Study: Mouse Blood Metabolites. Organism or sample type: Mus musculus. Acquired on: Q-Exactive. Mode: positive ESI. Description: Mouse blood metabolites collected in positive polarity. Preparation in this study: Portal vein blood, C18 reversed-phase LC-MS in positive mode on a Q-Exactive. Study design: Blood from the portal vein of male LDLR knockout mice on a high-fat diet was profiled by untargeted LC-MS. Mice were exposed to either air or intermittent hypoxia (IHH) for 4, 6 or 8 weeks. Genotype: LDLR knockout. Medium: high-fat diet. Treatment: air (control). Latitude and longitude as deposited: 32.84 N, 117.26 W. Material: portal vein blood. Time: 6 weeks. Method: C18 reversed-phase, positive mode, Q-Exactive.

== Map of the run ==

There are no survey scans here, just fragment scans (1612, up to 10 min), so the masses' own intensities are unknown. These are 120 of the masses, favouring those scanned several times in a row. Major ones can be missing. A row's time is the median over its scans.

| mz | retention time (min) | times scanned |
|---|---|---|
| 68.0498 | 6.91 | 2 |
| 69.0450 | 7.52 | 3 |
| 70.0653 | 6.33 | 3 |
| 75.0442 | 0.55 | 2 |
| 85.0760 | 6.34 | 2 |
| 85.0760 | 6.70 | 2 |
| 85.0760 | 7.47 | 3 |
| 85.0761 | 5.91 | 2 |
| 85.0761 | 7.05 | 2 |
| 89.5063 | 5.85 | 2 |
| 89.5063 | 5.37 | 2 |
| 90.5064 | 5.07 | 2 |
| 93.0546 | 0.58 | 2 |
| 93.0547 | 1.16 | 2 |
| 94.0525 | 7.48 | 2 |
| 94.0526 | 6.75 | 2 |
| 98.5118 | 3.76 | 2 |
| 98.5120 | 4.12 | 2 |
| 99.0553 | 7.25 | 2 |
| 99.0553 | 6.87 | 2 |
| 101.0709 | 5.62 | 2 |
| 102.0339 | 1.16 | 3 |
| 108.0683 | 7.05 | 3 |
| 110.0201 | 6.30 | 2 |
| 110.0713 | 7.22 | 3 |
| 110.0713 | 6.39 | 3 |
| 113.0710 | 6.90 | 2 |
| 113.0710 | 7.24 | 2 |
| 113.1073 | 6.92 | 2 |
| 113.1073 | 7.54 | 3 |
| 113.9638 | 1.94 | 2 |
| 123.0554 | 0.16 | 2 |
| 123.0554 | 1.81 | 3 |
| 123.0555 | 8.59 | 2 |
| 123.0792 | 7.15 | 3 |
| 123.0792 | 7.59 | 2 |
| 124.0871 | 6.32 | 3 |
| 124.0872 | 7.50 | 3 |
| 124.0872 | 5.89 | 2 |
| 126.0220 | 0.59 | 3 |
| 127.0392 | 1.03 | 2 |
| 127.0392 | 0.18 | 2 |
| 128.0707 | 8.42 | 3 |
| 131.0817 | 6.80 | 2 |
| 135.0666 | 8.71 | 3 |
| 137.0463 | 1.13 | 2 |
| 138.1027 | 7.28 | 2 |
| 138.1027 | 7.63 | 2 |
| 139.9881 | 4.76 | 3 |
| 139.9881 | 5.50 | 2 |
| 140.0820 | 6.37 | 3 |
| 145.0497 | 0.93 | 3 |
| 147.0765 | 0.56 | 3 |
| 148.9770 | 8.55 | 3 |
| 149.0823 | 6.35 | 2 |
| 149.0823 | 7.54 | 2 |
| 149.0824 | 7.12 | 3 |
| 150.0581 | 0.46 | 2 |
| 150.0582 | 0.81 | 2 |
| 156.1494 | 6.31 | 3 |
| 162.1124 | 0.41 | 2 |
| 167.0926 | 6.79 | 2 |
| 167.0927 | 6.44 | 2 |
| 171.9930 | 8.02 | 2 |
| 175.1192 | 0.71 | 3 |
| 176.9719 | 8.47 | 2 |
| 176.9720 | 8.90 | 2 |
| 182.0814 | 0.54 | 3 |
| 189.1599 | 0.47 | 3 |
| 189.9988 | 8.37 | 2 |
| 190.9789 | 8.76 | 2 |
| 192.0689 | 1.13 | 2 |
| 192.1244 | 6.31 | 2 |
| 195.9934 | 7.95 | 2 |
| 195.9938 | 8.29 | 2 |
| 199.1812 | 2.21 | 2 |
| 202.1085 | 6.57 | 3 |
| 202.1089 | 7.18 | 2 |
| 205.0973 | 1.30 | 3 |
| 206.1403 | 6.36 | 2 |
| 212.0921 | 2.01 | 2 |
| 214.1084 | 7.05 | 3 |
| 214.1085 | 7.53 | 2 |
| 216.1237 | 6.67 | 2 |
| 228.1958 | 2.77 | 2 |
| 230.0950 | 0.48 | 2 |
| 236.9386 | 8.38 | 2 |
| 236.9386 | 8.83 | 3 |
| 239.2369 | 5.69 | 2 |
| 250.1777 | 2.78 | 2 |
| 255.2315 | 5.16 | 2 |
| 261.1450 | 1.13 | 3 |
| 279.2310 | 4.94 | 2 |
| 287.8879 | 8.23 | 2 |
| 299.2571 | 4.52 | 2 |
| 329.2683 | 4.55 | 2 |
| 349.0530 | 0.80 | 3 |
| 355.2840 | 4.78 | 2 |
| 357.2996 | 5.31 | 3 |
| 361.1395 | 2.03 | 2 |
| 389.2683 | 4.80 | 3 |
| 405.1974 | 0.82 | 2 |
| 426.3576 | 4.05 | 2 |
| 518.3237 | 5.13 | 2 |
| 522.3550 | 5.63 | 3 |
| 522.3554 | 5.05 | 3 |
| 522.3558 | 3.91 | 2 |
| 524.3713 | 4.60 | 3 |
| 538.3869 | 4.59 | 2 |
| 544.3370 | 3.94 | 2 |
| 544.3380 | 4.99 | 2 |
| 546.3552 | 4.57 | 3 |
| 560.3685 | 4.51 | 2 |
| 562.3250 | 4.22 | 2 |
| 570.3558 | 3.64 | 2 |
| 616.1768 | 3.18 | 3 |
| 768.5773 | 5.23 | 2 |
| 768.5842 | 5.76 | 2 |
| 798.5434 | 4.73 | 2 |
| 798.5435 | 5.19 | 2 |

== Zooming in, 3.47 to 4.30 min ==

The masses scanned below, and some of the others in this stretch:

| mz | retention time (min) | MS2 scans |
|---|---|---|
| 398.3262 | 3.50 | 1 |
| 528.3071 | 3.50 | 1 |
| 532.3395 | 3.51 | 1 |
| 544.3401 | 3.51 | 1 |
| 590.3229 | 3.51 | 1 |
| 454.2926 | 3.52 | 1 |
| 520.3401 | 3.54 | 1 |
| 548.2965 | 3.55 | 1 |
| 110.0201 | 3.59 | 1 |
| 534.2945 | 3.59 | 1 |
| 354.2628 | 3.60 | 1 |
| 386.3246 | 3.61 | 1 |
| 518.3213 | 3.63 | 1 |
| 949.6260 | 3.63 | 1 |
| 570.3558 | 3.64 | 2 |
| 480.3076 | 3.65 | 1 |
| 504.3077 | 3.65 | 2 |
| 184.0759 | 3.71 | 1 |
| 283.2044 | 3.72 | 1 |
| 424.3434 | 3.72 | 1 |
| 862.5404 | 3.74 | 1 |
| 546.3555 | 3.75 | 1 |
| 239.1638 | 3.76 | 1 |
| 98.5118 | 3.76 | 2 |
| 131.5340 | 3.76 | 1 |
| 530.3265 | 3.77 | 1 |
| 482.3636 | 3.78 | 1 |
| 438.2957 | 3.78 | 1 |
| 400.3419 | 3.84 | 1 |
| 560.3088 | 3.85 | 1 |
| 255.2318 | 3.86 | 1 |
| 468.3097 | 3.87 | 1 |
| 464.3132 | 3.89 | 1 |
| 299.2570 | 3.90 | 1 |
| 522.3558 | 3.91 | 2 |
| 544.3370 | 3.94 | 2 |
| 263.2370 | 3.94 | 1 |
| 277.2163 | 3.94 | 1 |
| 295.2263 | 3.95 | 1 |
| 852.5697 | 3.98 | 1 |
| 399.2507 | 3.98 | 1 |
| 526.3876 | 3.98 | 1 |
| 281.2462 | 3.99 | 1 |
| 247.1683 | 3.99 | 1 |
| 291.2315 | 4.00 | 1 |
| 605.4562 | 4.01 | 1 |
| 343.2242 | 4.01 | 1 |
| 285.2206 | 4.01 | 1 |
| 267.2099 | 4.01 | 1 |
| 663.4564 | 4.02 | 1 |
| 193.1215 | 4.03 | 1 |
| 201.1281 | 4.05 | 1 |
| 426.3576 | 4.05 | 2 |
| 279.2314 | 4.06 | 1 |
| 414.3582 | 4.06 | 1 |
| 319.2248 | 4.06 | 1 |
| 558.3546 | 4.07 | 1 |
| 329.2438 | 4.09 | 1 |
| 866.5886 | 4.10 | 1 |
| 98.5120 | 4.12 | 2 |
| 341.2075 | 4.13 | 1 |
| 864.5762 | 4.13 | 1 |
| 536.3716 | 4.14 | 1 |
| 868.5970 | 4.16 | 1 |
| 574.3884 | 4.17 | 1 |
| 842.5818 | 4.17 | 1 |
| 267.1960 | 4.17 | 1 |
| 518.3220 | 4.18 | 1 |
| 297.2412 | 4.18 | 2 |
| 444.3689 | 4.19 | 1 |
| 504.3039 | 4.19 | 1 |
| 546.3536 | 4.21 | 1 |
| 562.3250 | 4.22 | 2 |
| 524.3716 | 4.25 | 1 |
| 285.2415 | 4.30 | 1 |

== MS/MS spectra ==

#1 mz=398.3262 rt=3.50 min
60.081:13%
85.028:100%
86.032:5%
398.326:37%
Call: Composition C23H44NO4+; not identified further. Confidence 1.00.
Peaks: 60.081: C3H10N+; 85.028: C4H5O2+; 398.326: C23H44NO4+ precursor

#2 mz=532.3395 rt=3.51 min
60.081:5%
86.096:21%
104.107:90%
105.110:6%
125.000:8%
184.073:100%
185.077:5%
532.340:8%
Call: LPC 19:3, C27H50NO7P, [M+H]+; lysophosphatidylcholine by its class-specific fragments. Double-bond position and branching are not determined.
Peaks: 60.081: C3H10N+; 86.096: C5H12N+; 104.107: C5H14NO+; 125.000: C2H6O4P+; 184.073: C5H15NO4P+; 532.340: C27H51NO7P+ precursor

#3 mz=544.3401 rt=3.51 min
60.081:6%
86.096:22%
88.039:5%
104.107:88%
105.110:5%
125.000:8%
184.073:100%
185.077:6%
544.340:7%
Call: lysophosphatidylcholine; LPC 20:4; C28H50NO7P; [M+H]+.
Peaks: 60.081: C3H10N+; 86.096: C5H12N+; 88.039: C3H6NO2+; 104.107: C5H14NO+; 125.000: C2H6O4P+; 184.073: C5H15NO4P+; 544.340: C28H51NO7P+ precursor

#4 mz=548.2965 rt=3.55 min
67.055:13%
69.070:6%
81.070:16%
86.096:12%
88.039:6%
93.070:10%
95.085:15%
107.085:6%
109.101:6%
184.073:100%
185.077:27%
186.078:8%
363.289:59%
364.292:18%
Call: [M+H]+ of LPS 20:3, C26H46NO9P. Confidence 0.92.
Peaks: 67.055: C5H7+; 69.070: C5H9+; 81.070: C6H9+; 86.096: C5H12N+; 88.039: C3H6NO2+; 93.070: C7H9+; 95.085: C7H11+; 107.085: C8H11+; 109.101: C8H13+; 184.073: C5H15NO4P+; 363.289: C23H39O3+ (loss of C3H8NO6P)

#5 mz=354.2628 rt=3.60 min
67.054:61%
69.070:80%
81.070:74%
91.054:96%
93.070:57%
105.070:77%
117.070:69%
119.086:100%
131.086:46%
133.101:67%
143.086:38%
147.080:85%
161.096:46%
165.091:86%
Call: Likely formula C20H32O4 ([M+NH4]+, ion C20H36NO4+). Confidence 0.93. Likely class: Fatty Acyls.
Peaks: 67.054: C5H7+; 69.070: C5H9+; 81.070: C6H9+; 91.054: C7H7+; 93.070: C7H9+; 105.070: C8H9+; 117.070: C9H9+; 119.086: C9H11+; 131.086: C10H11+; 133.101: C10H13+; 143.086: C11H11+; 147.080: C10H11O+; 161.096: C11H13O+; 165.091: C10H13O2+ (loss of C10H23NO2)

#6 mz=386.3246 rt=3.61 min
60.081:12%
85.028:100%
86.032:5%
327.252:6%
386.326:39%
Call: acylcarnitine; CAR 15:0; C22H43NO4; [M+H]+.
Peaks: 60.081: C3H10N+; 85.028: C4H5O2+; 327.252: C19H35O4+ (loss of C3H9N); 386.326: C22H44NO4+ precursor

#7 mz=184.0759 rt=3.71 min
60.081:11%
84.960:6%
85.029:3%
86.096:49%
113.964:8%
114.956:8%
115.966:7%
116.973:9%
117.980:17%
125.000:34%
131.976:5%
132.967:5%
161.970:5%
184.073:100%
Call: By mass alone: 60.081 C3H10N+. Formula: undetermined. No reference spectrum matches.

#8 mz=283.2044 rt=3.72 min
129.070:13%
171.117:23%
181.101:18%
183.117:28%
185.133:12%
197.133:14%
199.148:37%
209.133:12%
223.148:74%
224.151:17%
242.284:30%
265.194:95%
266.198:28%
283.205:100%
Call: Composition C20H27O+; not identified further. Confidence 1.00.
Peaks: 129.070: C10H9+ (loss of C10H18O); 171.117: C13H15+ (loss of C7H12O); 181.101: C14H13+ (loss of C6H14O); 183.117: C14H15+ (loss of C6H12O); 185.133: C14H17+ (loss of C6H10O); 197.133: C15H17+ (loss of C5H10O); 199.148: C15H19+ (loss of C5H8O); 209.133: C16H17+ (loss of C4H10O); 223.148: C17H19+ (loss of C3H8O); 265.194: C20H25+ (loss of H2O); 283.205: C20H27O+ precursor

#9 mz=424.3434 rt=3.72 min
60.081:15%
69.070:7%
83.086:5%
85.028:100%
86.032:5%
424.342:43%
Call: Composition C25H46NO4+; not identified further. Confidence 1.00. Likely class: Fatty Acyls.
Peaks: 60.081: C3H10N+; 69.070: C5H9+; 83.086: C6H11+; 85.028: C4H5O2+; 424.342: C25H46NO4+ precursor

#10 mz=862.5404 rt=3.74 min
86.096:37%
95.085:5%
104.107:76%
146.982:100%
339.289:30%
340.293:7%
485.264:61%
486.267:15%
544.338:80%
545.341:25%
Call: By mass alone: 104.107 C5H14NO+, 86.096 C5H12N+. Possible markers: 104.107 (choline). Formula: undetermined. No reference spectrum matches.

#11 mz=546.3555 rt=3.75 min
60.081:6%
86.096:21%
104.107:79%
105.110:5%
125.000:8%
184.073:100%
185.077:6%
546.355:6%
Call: LPC 20:3, C28H52NO7P, [M+H]+; lysophosphatidylcholine by its class-specific fragments.
Peaks: 60.081: C3H10N+; 86.096: C5H12N+; 104.107: C5H14NO+; 125.000: C2H6O4P+; 184.073: C5H15NO4P+; 546.355: C28H53NO7P+ precursor

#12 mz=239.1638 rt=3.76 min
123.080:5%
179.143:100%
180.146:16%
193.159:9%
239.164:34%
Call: Composition C14H23O3+; not identified further. Confidence 1.00.
Peaks: 123.080: C8H11O+ (loss of C6H12O2); 179.143: C12H19O+ (loss of C2H4O2); 193.159: C13H21O+ (loss of CH2O2); 239.164: C14H23O3+ precursor

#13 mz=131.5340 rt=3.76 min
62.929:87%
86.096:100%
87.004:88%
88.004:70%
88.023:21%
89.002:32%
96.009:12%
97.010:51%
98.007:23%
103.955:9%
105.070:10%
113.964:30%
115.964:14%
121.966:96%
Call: Formula: undetermined. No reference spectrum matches.

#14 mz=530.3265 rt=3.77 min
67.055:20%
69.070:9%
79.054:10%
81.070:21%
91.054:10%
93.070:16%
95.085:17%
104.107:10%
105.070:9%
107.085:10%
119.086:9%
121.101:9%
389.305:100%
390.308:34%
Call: [M+H]+ of LPE 22:4, C27H48NO7P (rule-based lipid annotation).
Peaks: 67.055: C5H7+; 69.070: C5H9+; 79.054: C6H7+; 81.070: C6H9+; 91.054: C7H7+; 93.070: C7H9+; 95.085: C7H11+; 105.070: C8H9+; 107.085: C8H11+; 119.086: C9H11+; 121.101: C9H13+; 389.305: C25H41O3+ (loss of C2H8NO4P)

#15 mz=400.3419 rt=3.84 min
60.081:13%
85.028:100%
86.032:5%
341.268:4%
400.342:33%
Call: Composition C23H46NO4+; not identified further. Confidence 1.00. Likely class: Fatty Acyls.
Peaks: 60.081: C3H10N+; 85.028: C4H5O2+; 341.268: C20H37O4+ (loss of C3H9N); 400.342: C23H46NO4+ precursor

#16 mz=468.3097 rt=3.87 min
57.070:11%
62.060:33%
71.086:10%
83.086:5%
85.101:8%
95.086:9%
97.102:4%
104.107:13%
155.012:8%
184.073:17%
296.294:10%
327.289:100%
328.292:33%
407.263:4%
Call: Composition C22H47NO7P+; not identified further. Confidence 1.00.
Peaks: 57.070: C4H9+; 62.060: C2H8NO+; 71.086: C5H11+; 83.086: C6H11+; 85.101: C6H13+; 95.086: C7H11+; 97.102: C7H13+; 104.107: C5H14NO+; 184.073: C5H15NO4P+; 296.294: C19H38NO+ (loss of C3H9O6P); 327.289: C20H39O3+ (loss of C2H8NO4P)

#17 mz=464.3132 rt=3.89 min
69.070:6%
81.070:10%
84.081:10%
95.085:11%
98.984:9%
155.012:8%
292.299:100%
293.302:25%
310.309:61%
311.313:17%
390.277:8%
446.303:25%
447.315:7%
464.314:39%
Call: Likely formula C23H46NO6P ([M+H]+, ion C23H47NO6P+). Confidence 0.97. Likely class: Glycerophospholipids.
Candidates for C23H46NO6P [M+H]+, with the chance of each: CCCCCC=CCC=CCCCCCCCCNCCOP(=O)(O)OCC(O)CO (in silico): 13%; not listed: 87%
Peaks: 69.070: C5H9+; 81.070: C6H9+; 84.081: C5H10N+; 95.085: C7H11+; 98.984: H4O4P+; 292.299: C20H38N+ (loss of C3H9O6P); 310.309: C20H40NO+ (loss of C3H7O5P); 390.277: C20H41NO4P+ (loss of C3H6O2); 446.303: C23H45NO5P+ (loss of H2O); 464.314: C23H47NO6P+ precursor

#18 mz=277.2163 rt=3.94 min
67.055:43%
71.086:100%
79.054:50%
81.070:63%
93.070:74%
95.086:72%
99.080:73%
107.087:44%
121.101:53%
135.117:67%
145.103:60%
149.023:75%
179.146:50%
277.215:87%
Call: Composition C18H29O2+; not identified further. Confidence 1.00.
Peaks: 67.055: C5H7+; 71.086: C5H11+; 79.054: C6H7+ (loss of C12H22O2); 81.070: C6H9+ (loss of C12H20O2); 93.070: C7H9+ (loss of C11H20O2); 95.086: C7H11+ (loss of C11H18O2); 99.080: C6H11O+ (loss of C12H18O); 121.101: C9H13+ (loss of C9H16O2); 135.117: C10H15+ (loss of C8H14O2); 277.215: C18H29O2+ precursor

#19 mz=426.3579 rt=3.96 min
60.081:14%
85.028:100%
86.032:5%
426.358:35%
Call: Composition C25H48NO4+; not identified further. Confidence 1.00. Likely class: Fatty Acyls.
Peaks: 60.081: C3H10N+; 85.028: C4H5O2+; 426.358: C25H48NO4+ precursor

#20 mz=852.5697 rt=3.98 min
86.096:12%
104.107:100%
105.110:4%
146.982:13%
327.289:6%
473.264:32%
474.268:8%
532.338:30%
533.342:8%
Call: By mass alone: 104.107 C5H14NO+, 86.096 C5H12N+. Possible markers: 104.107 (choline). Formula: undetermined. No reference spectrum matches.

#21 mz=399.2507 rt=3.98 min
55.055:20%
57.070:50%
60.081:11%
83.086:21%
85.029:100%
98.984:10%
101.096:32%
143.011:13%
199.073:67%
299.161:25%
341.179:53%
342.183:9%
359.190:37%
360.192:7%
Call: Tri(butoxyethyl)phosphate, CCCCOCCOP(=O)(OCCOCCCC)OCCOCCCC; C18H39O7P, [M+H]+. No standard was run. Confidence 0.90. Likely class: Organic phosphoric acids and derivatives.
Candidates for C18H39O7P [M+H]+, with the chance of each: Tri(butoxyethyl)phosphate, CCCCOCCOP(=O)(OCCOCCCC)OCCOCCCC: 90%; not listed: 10%
Peaks: 55.055: C4H7+; 57.070: C4H9+ (*CCCC); 83.086: C6H11+; 85.029: C4H5O2+; 98.984: H4O4P+; 101.096: C6H13O+ (*CCOCCCC); 143.011: C2H8O5P+; 199.073: C6H16O5P+; 299.161: C12H28O6P+ (*OP(=O)(OCCOCCCC)OCCOCCCC)

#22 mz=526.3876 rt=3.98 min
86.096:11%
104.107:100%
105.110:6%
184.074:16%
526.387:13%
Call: Composition C26H57NO7P+; not identified further. Confidence 1.00. Likely class: Glycerophospholipids.
Peaks: 86.096: C5H12N+; 104.107: C5H14NO+; 184.074: C5H15NO4P+; 526.387: C26H57NO7P+ precursor

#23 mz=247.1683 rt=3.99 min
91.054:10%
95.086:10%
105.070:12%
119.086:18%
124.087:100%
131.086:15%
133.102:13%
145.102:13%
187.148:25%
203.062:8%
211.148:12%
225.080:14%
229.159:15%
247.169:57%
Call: Composition C16H23O2+; not identified further. Confidence 1.00.
Peaks: 91.054: C7H7+ (loss of C9H16O2); 95.086: C7H11+ (loss of C9H12O2); 105.070: C8H9+ (loss of C8H14O2); 119.086: C9H11+ (loss of C7H12O2); 131.086: C10H11+ (loss of C6H12O2); 133.102: C10H13+ (loss of C6H10O2); 145.102: C11H13+ (loss of C5H10O2); 187.148: C14H19+ (loss of C2H4O2); 211.148: C16H19+ (loss of 2 H2O); 229.159: C16H21O+ (loss of H2O); 247.169: C16H23O2+ precursor

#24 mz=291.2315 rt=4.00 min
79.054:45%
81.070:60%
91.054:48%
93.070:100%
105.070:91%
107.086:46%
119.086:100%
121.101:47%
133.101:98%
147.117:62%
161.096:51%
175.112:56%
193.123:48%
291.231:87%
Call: Composition C19H31O2+; not identified further. Confidence 1.00.
Peaks: 79.054: C6H7+; 81.070: C6H9+; 91.054: C7H7+; 93.070: C7H9+ (loss of C12H22O2); 105.070: C8H9+ (loss of C11H22O2); 107.086: C8H11+ (loss of C11H20O2); 119.086: C9H11+ (loss of C10H20O2); 121.101: C9H13+ (loss of C10H18O2); 133.101: C10H13+ (loss of C9H18O2); 147.117: C11H15+ (loss of C8H16O2); 161.096: C11H13O+ (loss of C8H18O); 175.112: C12H15O+ (loss of C7H16O); 193.123: C12H17O2+ (loss of C7H14); 291.231: C19H31O2+ precursor

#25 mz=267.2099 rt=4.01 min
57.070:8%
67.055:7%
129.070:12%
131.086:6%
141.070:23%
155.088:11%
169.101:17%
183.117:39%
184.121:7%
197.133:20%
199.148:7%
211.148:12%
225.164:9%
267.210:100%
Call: Composition C20H27+; not identified further. Confidence 0.98.
Peaks: 57.070: C4H9+; 67.055: C5H7+; 129.070: C10H9+ (loss of C10H18); 131.086: C10H11+ (loss of C10H16); 141.070: C11H9+ (loss of C9H18); 169.101: C13H13+ (loss of C7H14); 183.117: C14H15+ (loss of C6H12); 197.133: C15H17+ (loss of C5H10); 199.148: C15H19+ (loss of C5H8); 211.148: C16H19+ (loss of C4H8); 225.164: C17H21+ (loss of C3H6); 267.210: C20H27+ precursor

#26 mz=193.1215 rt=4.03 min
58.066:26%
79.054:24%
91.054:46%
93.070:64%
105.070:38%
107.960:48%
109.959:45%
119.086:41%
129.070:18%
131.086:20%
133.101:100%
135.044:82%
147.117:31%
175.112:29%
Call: Composition C12H17O2+; not identified further. Confidence 0.99.
Peaks: 79.054: C6H7+ (loss of C6H10O2); 91.054: C7H7+ (loss of C5H10O2); 93.070: C7H9+ (loss of C5H8O2); 105.070: C8H9+ (loss of C4H8O2); 119.086: C9H11+ (loss of C3H6O2); 129.070: C10H9+; 131.086: C10H11+ (loss of C2H6O2); 133.101: C10H13+ (loss of C2H4O2); 135.044: C8H7O2+ (loss of C4H10); 147.117: C11H15+ (loss of CH2O2); 175.112: C12H15O+ (loss of H2O)

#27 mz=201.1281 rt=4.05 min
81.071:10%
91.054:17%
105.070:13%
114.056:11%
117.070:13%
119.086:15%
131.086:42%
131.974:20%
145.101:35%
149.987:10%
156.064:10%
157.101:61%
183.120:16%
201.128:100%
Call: Composition C14H17O+; not identified further. Confidence 0.91.
Peaks: 81.071: C6H9+ (loss of C8H8O); 91.054: C7H7+ (loss of C7H10O); 105.070: C8H9+ (loss of C6H8O); 117.070: C9H9+ (loss of C5H8O); 119.086: C9H11+ (loss of C5H6O); 131.086: C10H11+ (loss of C4H6O); 145.101: C11H13+ (loss of C3H4O); 157.101: C12H13+ (loss of C2H4O); 201.128: C14H17O+ precursor

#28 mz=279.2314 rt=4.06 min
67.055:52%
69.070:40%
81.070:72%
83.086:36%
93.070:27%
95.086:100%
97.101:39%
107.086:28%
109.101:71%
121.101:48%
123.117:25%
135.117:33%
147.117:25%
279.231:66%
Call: Composition C18H31O2+; not identified further. Confidence 1.00. Likely class: Fatty Acyls.
Peaks: 67.055: C5H7+; 69.070: C5H9+; 81.070: C6H9+ (loss of C12H22O2); 83.086: C6H11+ (loss of C12H20O2); 93.070: C7H9+ (loss of C11H22O2); 95.086: C7H11+ (loss of C11H20O2); 97.101: C7H13+ (loss of C11H18O2); 107.086: C8H11+ (loss of C10H20O2); 109.101: C8H13+ (loss of C10H18O2); 121.101: C9H13+ (loss of C9H18O2); 123.117: C9H15+ (loss of C9H16O2); 135.117: C10H15+ (loss of C8H16O2); 147.117: C11H15+ (loss of C7H16O2); 279.231: C18H31O2+ precursor

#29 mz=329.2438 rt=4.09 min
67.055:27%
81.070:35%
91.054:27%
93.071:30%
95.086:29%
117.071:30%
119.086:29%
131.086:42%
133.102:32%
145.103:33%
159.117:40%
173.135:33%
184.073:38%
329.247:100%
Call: By mass alone: 133.102 C10H13+, 119.086 C9H11+, 95.086 C7H11+, 93.071 C7H9+, 91.054 C7H7+, 81.070 C6H9+, 67.055 C5H7+. Possible markers: 91.054 (benzyl or tropylium). Formula: undetermined. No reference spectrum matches.

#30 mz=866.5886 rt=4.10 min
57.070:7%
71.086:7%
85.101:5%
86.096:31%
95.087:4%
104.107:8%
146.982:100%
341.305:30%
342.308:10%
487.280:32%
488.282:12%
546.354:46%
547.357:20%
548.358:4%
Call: A weak lead: PC 38:3;O2, C46H86NO10P, [M+Na]+. Confidence 0.64.
Peaks: 57.070: C4H9+; 71.086: C5H11+; 85.101: C6H13+; 86.096: C5H12N+; 95.087: C7H11+; 104.107: C5H14NO+; 146.982: C2H5NaO4P+; 341.305: C21H41O3+

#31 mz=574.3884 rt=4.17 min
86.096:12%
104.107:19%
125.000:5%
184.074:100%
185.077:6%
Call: LPC 22:3, C30H56NO7P, [M+H]+; lysophosphatidylcholine by its class-specific fragments.
Peaks: 86.096: C5H12N+; 104.107: C5H14NO+; 125.000: C2H6O4P+; 184.074: C5H15NO4P+

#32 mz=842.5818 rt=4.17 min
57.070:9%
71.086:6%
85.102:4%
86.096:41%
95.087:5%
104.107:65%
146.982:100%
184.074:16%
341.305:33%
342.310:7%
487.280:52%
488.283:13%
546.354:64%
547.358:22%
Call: By mass alone: 104.107 C5H14NO+, 86.096 C5H12N+, 71.086 C5H11+, 57.070 C4H9+. Possible markers: 104.107 (choline). Formula: undetermined. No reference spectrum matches.

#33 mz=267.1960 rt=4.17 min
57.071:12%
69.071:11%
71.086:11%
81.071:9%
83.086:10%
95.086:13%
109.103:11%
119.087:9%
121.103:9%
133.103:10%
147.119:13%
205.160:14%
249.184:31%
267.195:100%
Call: Likely formula C16H26O3 ([M+H]+, ion C16H27O3+). Confidence 0.74.
Candidates for C16H26O3 [M+H]+, with the chance of each: 3,4-Dimethyl-5-pentyl-2-furanpentanoic acid, CCCCCc1oc(CCCCC(=O)O)c(C)c1C: 20%; 3,4-Dimethyl-5-propyl-2-furanheptanoic acid, CCCc1oc(CCCCCCC(=O)O)c(C)c1C: 9%; 5-Hexyl-2-furanhexanoic acid, CCCCCCc1ccc(CCCCCC(=O)O)o1: 3%; not listed: 68%
Peaks: 57.071: C4H9+; 69.071: C5H9+ (loss of C11H18O3); 71.086: C5H11+ (loss of C11H16O3); 81.071: C6H9+ (loss of C10H18O3); 83.086: C6H11+ (loss of C10H16O3); 95.086: C7H11+ (loss of C9H16O3); 205.160: C14H21O+ (loss of C2H6O2); 249.184: C16H25O2+ (loss of H2O); 267.195: C16H27O3+ precursor

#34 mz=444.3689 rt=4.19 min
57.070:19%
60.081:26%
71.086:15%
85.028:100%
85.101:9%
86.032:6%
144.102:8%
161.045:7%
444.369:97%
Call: Level 3: CAR 18:0;O | C25H49NO5 | [M+H]+. The places of the oxygens and of any double bond are not determined.
Peaks: 57.070: C4H9+; 60.081: C3H10N+; 71.086: C5H11+; 85.028: C4H5O2+; 85.101: C6H13+; 144.102: C7H14NO2+; 161.045: C6H9O5+; 444.369: C25H50NO5+ precursor

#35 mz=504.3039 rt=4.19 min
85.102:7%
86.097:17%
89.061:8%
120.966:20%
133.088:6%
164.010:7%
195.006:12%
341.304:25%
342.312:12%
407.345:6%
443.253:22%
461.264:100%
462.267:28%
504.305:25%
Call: C23H48NO7P, [M+Na]+: LPE 18:0 or an isomer (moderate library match).
Peaks: 341.304: C21H41O3+ (loss of C2H7NNaO4P); 443.253: C21H41NaO6P+ (loss of C2H7NO); 461.264: C21H43NaO7P+ (loss of C2H5N); 504.305: C23H48NNaO7P+ precursor

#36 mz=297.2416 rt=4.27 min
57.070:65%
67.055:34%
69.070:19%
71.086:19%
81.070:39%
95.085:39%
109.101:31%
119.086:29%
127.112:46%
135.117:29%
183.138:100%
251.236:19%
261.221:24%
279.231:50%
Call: Composition C18H33O3+; not identified further. Confidence 1.00.
Peaks: 57.070: C4H9+; 67.055: C5H7+; 69.070: C5H9+; 71.086: C5H11+; 81.070: C6H9+; 95.085: C7H11+; 109.101: C8H13+ (loss of C10H20O3); 119.086: C9H11+; 127.112: C8H15O+ (loss of C10H18O2); 135.117: C10H15+ (loss of C8H18O3); 183.138: C11H19O2+ (loss of C7H14O); 251.236: C17H31O+ (loss of CH2O2); 261.221: C18H29O+ (loss of 2 H2O); 279.231: C18H31O2+ (loss of H2O)

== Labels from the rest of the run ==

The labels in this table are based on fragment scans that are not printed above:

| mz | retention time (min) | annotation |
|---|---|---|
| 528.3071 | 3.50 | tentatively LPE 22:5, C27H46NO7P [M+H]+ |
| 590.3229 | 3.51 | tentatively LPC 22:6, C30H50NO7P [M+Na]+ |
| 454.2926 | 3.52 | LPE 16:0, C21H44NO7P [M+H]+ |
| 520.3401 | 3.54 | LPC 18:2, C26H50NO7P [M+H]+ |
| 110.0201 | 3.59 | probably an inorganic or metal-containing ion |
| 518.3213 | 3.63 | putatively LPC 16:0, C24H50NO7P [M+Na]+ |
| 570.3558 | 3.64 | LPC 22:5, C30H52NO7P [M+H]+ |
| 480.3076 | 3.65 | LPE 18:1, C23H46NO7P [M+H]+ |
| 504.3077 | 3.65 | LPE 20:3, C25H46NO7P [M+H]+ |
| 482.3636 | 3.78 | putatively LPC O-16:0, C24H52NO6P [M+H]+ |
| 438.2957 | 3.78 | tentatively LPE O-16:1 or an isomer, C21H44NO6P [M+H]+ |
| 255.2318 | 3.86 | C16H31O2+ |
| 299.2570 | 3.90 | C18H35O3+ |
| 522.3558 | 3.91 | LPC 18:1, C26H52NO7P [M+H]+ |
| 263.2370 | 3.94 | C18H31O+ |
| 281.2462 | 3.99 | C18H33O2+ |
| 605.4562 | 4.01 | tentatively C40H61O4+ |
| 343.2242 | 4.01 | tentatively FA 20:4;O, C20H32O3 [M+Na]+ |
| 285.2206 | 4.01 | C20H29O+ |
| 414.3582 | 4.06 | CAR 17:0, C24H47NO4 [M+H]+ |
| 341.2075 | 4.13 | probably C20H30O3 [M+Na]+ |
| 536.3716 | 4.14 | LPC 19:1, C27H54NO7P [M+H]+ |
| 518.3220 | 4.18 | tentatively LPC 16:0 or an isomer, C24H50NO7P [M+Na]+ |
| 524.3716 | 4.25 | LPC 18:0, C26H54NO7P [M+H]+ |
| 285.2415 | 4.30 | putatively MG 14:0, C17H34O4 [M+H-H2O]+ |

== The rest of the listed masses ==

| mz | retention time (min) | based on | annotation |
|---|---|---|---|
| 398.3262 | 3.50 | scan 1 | C23H44NO4+ |
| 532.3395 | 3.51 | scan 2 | LPC 19:3, C27H50NO7P [M+H]+ |
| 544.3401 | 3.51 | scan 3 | LPC 20:4, C28H50NO7P [M+H]+ |
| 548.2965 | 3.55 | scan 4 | LPS 20:3, C26H46NO9P [M+H]+ |
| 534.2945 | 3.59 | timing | probably [M+K]+ of the molecule that gives 518.3213 (putatively LPC 16:0) |
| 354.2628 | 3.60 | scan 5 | probably C20H32O4 [M+NH4]+ |
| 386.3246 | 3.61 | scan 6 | CAR 15:0, C22H43NO4 [M+H]+ |
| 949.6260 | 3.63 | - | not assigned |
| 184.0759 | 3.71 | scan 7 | not assigned |
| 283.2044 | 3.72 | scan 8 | C20H27O+ |
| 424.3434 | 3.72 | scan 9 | C25H46NO4+ |
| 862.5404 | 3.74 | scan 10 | not assigned |
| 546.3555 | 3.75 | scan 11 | LPC 20:3, C28H52NO7P [M+H]+ |
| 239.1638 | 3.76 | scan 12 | C14H23O3+ |
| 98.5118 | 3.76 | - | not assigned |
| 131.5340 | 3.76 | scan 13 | not assigned |
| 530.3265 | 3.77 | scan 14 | LPE 22:4, C27H48NO7P [M+H]+ |
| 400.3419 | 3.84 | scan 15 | C23H46NO4+ |
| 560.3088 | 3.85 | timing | probably [M+K]+ of the molecule that gives 522.3558 (LPC 18:1) |
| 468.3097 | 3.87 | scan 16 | C22H47NO7P+ |
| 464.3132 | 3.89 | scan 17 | probably C23H46NO6P [M+H]+ |
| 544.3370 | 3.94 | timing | probably [M+Na]+ of the molecule that gives 522.3558 (LPC 18:1) |
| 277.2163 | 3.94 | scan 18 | C18H29O2+ |
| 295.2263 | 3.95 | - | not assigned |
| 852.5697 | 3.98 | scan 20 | not assigned |
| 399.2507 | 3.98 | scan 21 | Tri(butoxyethyl)phosphate, C18H39O7P [M+H]+, usually a lab contaminant |
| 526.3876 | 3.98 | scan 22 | C26H57NO7P+ |
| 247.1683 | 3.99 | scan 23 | C16H23O2+ |
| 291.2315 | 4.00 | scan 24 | C19H31O2+ |
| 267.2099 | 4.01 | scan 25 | C20H27+ |
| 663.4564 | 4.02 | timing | probably [2M+Na]+ of the molecule that gives 343.2242 (tentatively FA 20:4;O) |
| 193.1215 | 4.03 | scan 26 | C12H17O2+ |
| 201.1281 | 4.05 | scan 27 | C14H17O+ |
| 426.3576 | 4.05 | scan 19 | C25H48NO4+ |
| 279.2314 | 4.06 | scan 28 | C18H31O2+ |
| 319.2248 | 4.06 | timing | probably [M+H]+ of the molecule that gives 341.2075 (C20H30O3) |
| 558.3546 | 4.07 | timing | probably [M+Na]+ of the molecule that gives 536.3716 (LPC 19:1) |
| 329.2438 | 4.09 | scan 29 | not assigned |
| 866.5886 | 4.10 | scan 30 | tentatively PC 38:3;O2, C46H86NO10P [M+Na]+ |
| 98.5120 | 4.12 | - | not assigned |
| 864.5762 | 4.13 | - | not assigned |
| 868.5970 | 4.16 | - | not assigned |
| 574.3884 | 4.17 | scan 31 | LPC 22:3, C30H56NO7P [M+H]+ |
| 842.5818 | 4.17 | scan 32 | not assigned |
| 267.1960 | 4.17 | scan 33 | probably C16H26O3 [M+H]+ |
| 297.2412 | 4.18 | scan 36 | C18H33O3+ |
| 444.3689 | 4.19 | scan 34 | CAR 18:0;O, C25H49NO5 [M+H]+ |
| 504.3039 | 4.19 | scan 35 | tentatively LPE 18:0 or an isomer, C23H48NO7P [M+Na]+ |
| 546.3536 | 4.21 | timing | probably [M+Na]+ of the molecule that gives 524.3716 (LPC 18:0) |
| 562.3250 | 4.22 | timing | probably [M+K]+ of the molecule that gives 524.3716 (LPC 18:0) |

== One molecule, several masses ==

- At 3.63 min, 2 masses probably come from one molecule, putatively LPC 16:0 (C24H50NO7P): 518.3213 [M+Na]+ and 534.2945 [M+K]+.
- At 3.91 min, 3 masses probably come from one molecule, LPC 18:1 (C26H52NO7P): 522.3558 [M+H]+, 544.3370 [M+Na]+ and 560.3088 [M+K]+.
- At 4.01 min, 2 masses probably come from one molecule, tentatively FA 20:4;O (C20H32O3): 343.2242 [M+Na]+ and 663.4564 [2M+Na]+.
- At 4.13 min, 2 masses probably come from one molecule, C20H30O3: 341.2075 [M+Na]+ and 319.2248 [M+H]+.
- At 4.14 min, 2 masses probably come from one molecule, LPC 19:1 (C27H54NO7P): 536.3716 [M+H]+ and 558.3546 [M+Na]+.
- At 4.25 min, 3 masses probably come from one molecule, LPC 18:0 (C26H54NO7P): 524.3716 [M+H]+, 546.3536 [M+Na]+ and 562.3250 [M+K]+.